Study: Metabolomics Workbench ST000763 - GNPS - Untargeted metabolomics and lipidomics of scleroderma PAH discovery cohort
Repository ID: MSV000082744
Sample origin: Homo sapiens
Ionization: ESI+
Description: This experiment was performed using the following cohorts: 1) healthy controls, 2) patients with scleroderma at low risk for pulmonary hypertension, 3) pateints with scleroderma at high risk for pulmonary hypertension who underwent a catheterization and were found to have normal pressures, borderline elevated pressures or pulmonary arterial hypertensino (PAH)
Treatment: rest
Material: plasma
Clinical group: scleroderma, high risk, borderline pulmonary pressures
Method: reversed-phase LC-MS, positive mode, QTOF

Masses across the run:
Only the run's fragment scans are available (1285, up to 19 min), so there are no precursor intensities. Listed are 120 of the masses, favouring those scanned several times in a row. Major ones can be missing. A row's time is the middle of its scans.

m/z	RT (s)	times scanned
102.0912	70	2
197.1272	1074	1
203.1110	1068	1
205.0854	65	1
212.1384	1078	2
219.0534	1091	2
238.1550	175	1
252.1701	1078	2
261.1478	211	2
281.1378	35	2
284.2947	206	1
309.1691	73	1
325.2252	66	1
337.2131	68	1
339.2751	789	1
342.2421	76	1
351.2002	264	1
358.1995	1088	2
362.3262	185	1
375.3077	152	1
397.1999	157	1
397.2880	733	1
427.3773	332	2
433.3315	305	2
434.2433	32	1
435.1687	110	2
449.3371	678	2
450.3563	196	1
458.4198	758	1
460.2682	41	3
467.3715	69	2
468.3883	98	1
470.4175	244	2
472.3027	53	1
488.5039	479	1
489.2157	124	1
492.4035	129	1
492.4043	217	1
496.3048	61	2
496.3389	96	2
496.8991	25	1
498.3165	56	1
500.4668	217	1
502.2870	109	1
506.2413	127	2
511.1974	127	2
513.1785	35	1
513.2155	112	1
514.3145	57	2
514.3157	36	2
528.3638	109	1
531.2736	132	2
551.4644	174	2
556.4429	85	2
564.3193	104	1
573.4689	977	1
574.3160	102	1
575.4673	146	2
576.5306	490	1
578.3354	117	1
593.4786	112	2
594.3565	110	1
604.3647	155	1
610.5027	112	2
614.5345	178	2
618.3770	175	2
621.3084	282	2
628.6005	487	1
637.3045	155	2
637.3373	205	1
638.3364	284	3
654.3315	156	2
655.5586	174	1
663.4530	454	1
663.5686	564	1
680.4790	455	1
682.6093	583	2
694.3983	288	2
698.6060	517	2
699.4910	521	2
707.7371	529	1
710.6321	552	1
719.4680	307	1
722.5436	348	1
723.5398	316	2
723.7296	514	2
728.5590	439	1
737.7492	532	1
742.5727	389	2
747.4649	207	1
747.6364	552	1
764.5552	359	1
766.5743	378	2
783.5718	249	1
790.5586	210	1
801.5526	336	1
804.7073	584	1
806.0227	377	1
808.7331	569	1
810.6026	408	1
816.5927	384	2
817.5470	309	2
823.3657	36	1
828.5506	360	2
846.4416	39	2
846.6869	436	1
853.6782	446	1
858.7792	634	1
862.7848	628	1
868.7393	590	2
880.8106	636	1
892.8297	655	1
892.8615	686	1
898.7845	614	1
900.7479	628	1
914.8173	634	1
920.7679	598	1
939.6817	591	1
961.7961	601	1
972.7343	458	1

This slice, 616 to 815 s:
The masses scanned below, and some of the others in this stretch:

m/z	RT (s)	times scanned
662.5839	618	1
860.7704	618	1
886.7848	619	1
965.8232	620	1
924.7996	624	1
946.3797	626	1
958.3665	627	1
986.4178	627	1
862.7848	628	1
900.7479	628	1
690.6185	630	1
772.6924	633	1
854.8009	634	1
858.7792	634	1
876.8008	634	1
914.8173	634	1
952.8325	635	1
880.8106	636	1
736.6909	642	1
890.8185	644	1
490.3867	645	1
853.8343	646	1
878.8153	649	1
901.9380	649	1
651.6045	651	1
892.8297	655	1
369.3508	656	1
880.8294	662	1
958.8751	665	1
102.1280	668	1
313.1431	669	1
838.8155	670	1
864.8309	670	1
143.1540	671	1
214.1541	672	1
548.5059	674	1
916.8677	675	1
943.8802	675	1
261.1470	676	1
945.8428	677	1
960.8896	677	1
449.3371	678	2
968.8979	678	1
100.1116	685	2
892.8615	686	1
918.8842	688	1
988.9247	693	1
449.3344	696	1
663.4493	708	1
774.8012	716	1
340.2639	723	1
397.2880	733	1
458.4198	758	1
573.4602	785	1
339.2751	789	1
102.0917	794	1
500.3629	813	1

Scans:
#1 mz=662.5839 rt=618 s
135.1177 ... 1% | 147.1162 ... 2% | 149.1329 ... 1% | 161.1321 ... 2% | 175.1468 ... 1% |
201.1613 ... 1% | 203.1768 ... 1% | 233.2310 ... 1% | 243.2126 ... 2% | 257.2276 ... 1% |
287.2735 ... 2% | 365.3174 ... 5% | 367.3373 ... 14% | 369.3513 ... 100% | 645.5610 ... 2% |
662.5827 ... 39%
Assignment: A weak lead: CE 18:4, C45H72O2, [M+NH4]+.
Peaks:
- 662.5827 precursor
- 369.3513 C27H45+
- 367.3373 C27H43+

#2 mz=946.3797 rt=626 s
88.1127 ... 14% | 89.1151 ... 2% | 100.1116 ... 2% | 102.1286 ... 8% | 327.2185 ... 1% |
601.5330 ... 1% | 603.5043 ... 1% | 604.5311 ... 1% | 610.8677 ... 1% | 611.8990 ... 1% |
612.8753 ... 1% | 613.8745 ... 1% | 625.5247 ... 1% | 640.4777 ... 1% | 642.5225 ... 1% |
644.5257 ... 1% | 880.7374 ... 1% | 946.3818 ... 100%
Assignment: Small ions: 102.1286 C6H16N+, 100.1116 C6H14N+, 88.1127 C5H14N+.

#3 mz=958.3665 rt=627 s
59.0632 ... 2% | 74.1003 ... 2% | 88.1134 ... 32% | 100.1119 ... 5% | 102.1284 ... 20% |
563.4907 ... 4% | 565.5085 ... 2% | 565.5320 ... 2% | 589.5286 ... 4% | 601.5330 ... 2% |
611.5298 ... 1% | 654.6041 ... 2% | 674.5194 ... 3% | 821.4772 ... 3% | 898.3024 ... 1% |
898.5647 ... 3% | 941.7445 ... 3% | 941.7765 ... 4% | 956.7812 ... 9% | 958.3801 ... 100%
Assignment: Small ions: 102.1284 C6H16N+, 100.1119 C6H14N+.

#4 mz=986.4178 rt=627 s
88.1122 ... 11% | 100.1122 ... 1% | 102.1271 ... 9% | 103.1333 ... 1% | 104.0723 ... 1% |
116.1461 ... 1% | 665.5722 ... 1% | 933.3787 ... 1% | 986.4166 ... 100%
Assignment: Small ions: 102.1271 C6H16N+, 88.1122 C5H14N+.

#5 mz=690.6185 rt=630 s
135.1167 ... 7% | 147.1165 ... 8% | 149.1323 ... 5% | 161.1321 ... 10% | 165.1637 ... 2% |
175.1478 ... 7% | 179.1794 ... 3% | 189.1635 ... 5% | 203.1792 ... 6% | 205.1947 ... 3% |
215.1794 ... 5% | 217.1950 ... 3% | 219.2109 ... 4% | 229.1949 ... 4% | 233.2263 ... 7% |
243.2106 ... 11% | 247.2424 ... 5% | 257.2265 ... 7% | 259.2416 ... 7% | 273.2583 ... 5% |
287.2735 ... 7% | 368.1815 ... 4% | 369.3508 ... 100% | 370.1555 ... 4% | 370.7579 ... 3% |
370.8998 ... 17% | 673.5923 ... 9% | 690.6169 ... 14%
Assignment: Level 3: CE 20:4 | C47H76O2 | [M+NH4]+.
Peaks:
- 690.6169 precursor
- 673.5923 C47H77O2+ (NH3 lost)
- 369.3508 C27H45+
- 287.2735 C21H35+
- 273.2583 C20H33+
- 259.2416 C19H31+
- 257.2265 C19H29+
- 247.2424 C18H31+
- 243.2106 C18H27+
- 233.2263 C17H29+
- 229.1949 C17H25+
- 219.2109 C16H27+
- 215.1794 C16H23+
- 203.1792 C15H23+
- 189.1635 C14H21+
- 175.1478 C13H19+
- 161.1321 C12H17+
- 149.1323 C11H17+
- 147.1165 C11H15+
- 135.1167 C10H15+

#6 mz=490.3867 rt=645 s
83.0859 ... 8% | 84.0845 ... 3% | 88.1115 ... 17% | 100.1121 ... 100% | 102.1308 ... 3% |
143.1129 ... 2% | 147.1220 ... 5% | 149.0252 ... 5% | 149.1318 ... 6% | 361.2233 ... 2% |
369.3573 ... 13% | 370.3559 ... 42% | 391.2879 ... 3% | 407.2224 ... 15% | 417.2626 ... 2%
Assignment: Small ions: 149.1318 C11H17+, 100.1121 C6H14N+, 88.1115 C5H14N+, 83.0859 C6H11+.

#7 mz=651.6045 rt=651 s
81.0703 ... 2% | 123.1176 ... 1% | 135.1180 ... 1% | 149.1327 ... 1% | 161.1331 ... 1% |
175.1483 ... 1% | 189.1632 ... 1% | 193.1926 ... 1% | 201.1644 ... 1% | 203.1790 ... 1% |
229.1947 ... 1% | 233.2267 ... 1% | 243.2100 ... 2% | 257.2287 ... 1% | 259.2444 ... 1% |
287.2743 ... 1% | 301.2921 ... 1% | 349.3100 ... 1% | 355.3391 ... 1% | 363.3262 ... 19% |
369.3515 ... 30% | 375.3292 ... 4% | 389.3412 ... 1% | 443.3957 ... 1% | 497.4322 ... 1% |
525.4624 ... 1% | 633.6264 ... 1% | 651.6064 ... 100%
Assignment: A weak lead: CE 18:1, C45H78O2, [M+H]+.
Peaks:
- 651.6064 precursor
- 389.3412 C26H45O2+
- 369.3515 C27H45+
- 363.3262 C24H43O2+
- 349.3100 C23H41O2+
- 287.2743 C21H35+
- 243.2100 C18H27+
- 81.0703 C6H9+

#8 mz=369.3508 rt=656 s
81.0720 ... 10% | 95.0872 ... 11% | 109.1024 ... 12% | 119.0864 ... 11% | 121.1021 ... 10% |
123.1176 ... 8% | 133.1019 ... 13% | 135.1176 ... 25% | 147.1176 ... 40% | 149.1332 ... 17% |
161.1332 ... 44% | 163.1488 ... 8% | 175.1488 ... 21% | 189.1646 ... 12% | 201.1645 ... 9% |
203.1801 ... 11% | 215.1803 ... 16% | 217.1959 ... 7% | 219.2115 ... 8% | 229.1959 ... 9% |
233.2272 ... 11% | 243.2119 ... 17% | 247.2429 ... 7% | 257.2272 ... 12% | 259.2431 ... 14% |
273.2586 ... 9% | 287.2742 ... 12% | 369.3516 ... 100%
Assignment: The ion is C27H45+. Class: Steroids and steroid derivatives.
Peaks:
- 369.3516 precursor
- 287.2742 C21H35+ (C6H10 lost)
- 273.2586 C20H33+ (C7H12 lost)
- 259.2431 C19H31+
- 257.2272 C19H29+
- 247.2429 C18H31+
- 243.2119 C18H27+
- 233.2272 C17H29+
- 229.1959 C17H25+
- 219.2115 C16H27+
- 217.1959 C16H25+
- 215.1803 C16H23+
- 203.1801 C15H23+
- 201.1645 C15H21+
- 189.1646 C14H21+
- 175.1488 C13H19+
- 163.1488 C12H19+
- 161.1332 C12H17+
- 149.1332 C11H17+
- 147.1176 C11H15+
- 135.1176 C10H15+
- 133.1019 C10H13+
- 123.1176 C9H15+
- 121.1021 C9H13+
- 119.0864 C9H11+

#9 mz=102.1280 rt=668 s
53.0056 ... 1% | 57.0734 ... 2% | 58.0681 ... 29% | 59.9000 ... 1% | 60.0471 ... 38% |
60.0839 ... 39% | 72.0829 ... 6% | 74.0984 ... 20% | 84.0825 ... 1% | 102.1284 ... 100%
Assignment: Tentative composition C6H16N+. Some main peaks are unassigned, so the spectrum may be mixed.

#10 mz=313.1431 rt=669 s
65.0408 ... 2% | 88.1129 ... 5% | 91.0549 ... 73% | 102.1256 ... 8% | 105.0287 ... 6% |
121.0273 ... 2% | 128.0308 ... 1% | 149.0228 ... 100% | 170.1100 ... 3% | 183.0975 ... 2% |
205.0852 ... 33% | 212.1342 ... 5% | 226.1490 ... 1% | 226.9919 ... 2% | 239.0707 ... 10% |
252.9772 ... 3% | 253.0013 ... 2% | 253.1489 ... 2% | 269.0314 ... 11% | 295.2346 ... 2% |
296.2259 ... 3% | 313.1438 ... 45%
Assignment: Likely Benzyl butyl phthalate, CCCCOC(=O)c1ccccc1C(=O)OCc1ccccc1 or a close isomer (C19H20O4, [M+H]+). Class: Benzene and substituted derivatives.
Ranked candidates for C19H20O4 [M+H]+:
- Benzyl butyl phthalate, CCCCOC(=O)c1ccccc1C(=O)OCc1ccccc1: 0.44
- other: 0.56
Peaks:
- 313.1438 precursor
- 239.0707 C15H11O3+ (C4H10O lost)
- 205.0852 C12H13O3+
- 149.0228 C8H5O3+
- 91.0549 C7H7+

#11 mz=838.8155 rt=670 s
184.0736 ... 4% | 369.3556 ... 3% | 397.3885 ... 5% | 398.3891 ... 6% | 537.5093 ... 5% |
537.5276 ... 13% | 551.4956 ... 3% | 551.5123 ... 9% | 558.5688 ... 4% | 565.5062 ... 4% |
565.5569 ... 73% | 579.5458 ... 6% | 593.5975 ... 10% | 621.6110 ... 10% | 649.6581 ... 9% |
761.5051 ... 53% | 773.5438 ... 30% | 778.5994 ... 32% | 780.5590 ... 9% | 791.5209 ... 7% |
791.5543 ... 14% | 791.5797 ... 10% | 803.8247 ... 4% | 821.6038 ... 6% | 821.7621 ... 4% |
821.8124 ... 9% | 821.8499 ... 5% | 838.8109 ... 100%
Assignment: Tentative composition C53H108NO5+.

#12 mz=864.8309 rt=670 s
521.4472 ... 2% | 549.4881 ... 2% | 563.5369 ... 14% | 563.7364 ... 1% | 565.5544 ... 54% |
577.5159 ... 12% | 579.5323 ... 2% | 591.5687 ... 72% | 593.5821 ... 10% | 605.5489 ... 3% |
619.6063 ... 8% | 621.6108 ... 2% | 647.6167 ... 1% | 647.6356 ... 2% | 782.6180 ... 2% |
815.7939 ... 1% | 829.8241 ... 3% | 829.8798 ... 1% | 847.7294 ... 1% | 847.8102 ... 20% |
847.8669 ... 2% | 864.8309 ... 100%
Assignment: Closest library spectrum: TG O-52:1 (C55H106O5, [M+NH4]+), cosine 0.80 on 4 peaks; too weak to name it.

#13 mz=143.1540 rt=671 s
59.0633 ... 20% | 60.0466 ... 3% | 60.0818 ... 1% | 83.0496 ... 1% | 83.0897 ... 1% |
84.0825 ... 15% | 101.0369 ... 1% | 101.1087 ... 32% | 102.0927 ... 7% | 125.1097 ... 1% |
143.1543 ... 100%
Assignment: Tentative composition C8H19N2+. This ion alone may not settle the call.

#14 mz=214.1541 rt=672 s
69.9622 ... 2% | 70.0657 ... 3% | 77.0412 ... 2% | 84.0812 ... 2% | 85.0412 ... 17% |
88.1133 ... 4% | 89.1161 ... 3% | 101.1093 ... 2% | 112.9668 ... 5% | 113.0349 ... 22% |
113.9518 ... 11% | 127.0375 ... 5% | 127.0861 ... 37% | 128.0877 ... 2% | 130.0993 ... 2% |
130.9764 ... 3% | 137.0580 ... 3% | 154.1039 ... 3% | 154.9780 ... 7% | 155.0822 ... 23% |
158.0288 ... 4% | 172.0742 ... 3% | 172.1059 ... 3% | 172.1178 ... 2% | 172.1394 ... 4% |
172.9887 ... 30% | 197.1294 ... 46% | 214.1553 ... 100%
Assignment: Likely formula C10H19N3O2 ([M+H]+, ion C10H20N3O2+).
Peaks:
- 214.1553 precursor
- 197.1294 C10H17N2O2+ (NH3 lost)
- 155.0822 C7H11N2O2+ (C3H9N lost)
- 127.0861 C6H11N2O+ (C4H9NO lost)
- 113.0349 C4H5N2O2+
- 84.0812 C5H10N+
- 70.0657 C4H8N+

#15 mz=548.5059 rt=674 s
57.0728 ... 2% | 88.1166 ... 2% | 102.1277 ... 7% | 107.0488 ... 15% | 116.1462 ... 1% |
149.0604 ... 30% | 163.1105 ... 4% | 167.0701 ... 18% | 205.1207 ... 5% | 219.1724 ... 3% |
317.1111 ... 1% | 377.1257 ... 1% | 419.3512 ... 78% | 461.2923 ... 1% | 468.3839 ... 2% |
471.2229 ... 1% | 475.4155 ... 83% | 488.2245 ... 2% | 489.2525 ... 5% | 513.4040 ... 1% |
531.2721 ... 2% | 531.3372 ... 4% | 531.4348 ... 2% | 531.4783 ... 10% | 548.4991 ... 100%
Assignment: Formula candidates: C35H66NO3+ 0.38. Neutral losses: NH3 to 531.4783. Small ions: 102.1277 C6H16N+.

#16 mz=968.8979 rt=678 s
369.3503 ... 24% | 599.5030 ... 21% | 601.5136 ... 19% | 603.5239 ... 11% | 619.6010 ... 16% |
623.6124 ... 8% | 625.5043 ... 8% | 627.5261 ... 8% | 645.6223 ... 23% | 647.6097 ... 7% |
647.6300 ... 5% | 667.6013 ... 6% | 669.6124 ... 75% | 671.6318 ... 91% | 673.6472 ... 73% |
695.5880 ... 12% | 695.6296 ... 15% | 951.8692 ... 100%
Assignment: Tentative composition C63H118NO5+. This ion alone may not settle the call.
Peaks:
- 951.8692 C63H115O5+ (NH3 lost)
- 673.6472 C45H85O3+
- 671.6318 C45H83O3+
- 667.6013 C45H79O3+
- 647.6300 C43H83O3+
- 645.6223 C43H81O3+
- 623.6124 C44H79O+
- 619.6010 C41H79O3+
- 603.5239 C38H69NO4+•
- 599.5030 C39H67O4+
- 369.3503 C27H45+

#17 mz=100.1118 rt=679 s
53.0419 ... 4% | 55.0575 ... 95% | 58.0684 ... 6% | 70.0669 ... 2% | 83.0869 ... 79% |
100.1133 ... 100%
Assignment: The ion is C6H14N+. This scan alone may not settle the call.

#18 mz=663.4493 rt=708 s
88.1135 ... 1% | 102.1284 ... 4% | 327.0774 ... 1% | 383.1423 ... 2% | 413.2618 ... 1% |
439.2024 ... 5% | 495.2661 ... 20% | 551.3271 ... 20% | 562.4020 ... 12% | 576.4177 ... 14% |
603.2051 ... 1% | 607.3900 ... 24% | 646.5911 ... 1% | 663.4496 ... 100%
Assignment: Neutral losses: C4H8 to 607.3900. Small ions: 102.1284 C6H16N+.

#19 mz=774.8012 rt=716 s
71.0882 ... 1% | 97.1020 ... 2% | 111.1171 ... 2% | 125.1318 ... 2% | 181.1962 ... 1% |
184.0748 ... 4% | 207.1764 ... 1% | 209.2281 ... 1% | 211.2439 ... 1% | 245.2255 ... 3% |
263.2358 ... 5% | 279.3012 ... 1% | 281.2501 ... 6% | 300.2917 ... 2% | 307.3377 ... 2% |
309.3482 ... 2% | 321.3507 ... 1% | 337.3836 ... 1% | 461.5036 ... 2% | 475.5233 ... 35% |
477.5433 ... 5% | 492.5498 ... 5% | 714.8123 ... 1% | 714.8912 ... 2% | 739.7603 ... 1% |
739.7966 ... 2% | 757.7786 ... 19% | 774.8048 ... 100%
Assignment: Neutral losses: NH3 to 757.7786. Small ions: 125.1318 C9H17+, 111.1171 C8H15+, 97.1020 C7H13+.

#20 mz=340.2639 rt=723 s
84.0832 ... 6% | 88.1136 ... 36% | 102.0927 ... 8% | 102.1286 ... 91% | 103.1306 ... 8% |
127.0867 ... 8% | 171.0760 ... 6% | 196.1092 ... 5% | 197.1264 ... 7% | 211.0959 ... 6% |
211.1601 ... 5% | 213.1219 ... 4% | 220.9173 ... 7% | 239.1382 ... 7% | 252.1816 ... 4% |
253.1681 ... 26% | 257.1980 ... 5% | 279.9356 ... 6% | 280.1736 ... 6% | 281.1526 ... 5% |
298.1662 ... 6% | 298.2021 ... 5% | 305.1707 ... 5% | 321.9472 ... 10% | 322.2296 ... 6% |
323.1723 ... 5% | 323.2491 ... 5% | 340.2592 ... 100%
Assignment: Small ions: 102.1286 C6H16N+.

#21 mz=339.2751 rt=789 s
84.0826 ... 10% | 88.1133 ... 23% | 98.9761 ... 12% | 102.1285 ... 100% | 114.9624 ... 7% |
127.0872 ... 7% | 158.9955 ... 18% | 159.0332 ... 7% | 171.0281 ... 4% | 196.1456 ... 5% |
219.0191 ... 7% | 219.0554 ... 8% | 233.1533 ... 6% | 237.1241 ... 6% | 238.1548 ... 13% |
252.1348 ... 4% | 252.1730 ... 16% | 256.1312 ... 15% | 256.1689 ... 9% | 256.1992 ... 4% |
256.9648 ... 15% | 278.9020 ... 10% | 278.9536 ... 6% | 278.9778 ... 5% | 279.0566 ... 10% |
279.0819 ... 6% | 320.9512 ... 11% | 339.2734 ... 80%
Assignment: Small ions: 127.0872 C6H11N2O+, 102.1285 C6H16N+.

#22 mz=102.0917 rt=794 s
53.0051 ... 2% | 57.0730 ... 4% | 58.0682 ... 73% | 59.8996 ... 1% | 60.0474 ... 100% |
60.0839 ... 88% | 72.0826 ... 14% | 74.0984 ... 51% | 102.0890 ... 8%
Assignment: Tentative composition C5H12NO+.

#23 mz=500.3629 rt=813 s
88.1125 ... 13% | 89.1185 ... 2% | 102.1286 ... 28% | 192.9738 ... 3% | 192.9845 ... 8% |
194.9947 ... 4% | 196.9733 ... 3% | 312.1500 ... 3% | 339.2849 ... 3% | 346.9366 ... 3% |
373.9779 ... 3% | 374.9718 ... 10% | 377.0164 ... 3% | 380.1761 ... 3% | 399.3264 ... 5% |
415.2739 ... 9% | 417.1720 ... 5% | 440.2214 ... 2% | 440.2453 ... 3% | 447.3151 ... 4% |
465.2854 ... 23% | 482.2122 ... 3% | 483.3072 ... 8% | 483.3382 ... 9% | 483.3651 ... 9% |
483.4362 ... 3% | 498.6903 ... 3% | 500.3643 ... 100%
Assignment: Neutral losses: NH3 to 483.3382. Small ions: 102.1286 C6H16N+, 88.1125 C5H14N+.

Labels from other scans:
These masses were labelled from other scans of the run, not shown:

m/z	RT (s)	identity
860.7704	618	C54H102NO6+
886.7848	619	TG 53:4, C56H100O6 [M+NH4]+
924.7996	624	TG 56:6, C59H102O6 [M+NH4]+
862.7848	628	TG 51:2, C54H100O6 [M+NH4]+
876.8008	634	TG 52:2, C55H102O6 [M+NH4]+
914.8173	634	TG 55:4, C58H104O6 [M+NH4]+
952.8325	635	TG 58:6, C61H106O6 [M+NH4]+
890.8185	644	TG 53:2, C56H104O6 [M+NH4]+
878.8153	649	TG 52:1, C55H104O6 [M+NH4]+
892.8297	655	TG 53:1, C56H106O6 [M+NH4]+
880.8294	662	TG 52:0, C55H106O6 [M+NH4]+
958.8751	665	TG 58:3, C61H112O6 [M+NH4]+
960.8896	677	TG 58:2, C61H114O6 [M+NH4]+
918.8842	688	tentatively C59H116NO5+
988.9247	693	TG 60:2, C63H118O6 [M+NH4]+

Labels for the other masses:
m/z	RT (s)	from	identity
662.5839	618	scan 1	tentatively CE 18:4, C45H72O2 [M+NH4]+
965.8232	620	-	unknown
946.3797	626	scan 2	unknown
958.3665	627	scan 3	unknown
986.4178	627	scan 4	unknown
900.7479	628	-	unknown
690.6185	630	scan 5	CE 20:4, C47H76O2 [M+NH4]+
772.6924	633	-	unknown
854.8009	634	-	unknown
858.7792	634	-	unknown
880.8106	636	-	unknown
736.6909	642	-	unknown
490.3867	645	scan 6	unknown
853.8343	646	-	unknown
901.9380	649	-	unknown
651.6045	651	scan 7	tentatively CE 18:1, C45H78O2 [M+H]+
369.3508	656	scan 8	C27H45+
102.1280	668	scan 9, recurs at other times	tentatively C6H16N+ (the spectrum may be mixed) (perhaps background, or a peak's tail)
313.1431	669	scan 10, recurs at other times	likely Benzyl butyl phthalate or an isomer, C19H20O4 [M+H]+, usually a lab contaminant (perhaps background, or a peak's tail)
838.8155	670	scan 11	tentatively C53H108NO5+
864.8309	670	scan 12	unknown
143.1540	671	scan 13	tentatively C8H19N2+
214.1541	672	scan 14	probably C10H19N3O2 [M+H]+
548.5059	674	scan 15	unknown
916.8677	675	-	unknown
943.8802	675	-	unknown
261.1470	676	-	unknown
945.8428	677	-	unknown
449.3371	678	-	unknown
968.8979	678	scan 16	tentatively C63H118NO5+
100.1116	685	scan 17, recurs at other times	probably C6H14N+ (perhaps background, or a peak's tail)
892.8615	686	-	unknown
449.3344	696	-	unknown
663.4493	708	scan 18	unknown
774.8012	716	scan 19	unknown
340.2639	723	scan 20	unknown
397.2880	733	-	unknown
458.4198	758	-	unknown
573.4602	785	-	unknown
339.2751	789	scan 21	unknown
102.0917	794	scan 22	tentatively C5H12NO+
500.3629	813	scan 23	unknown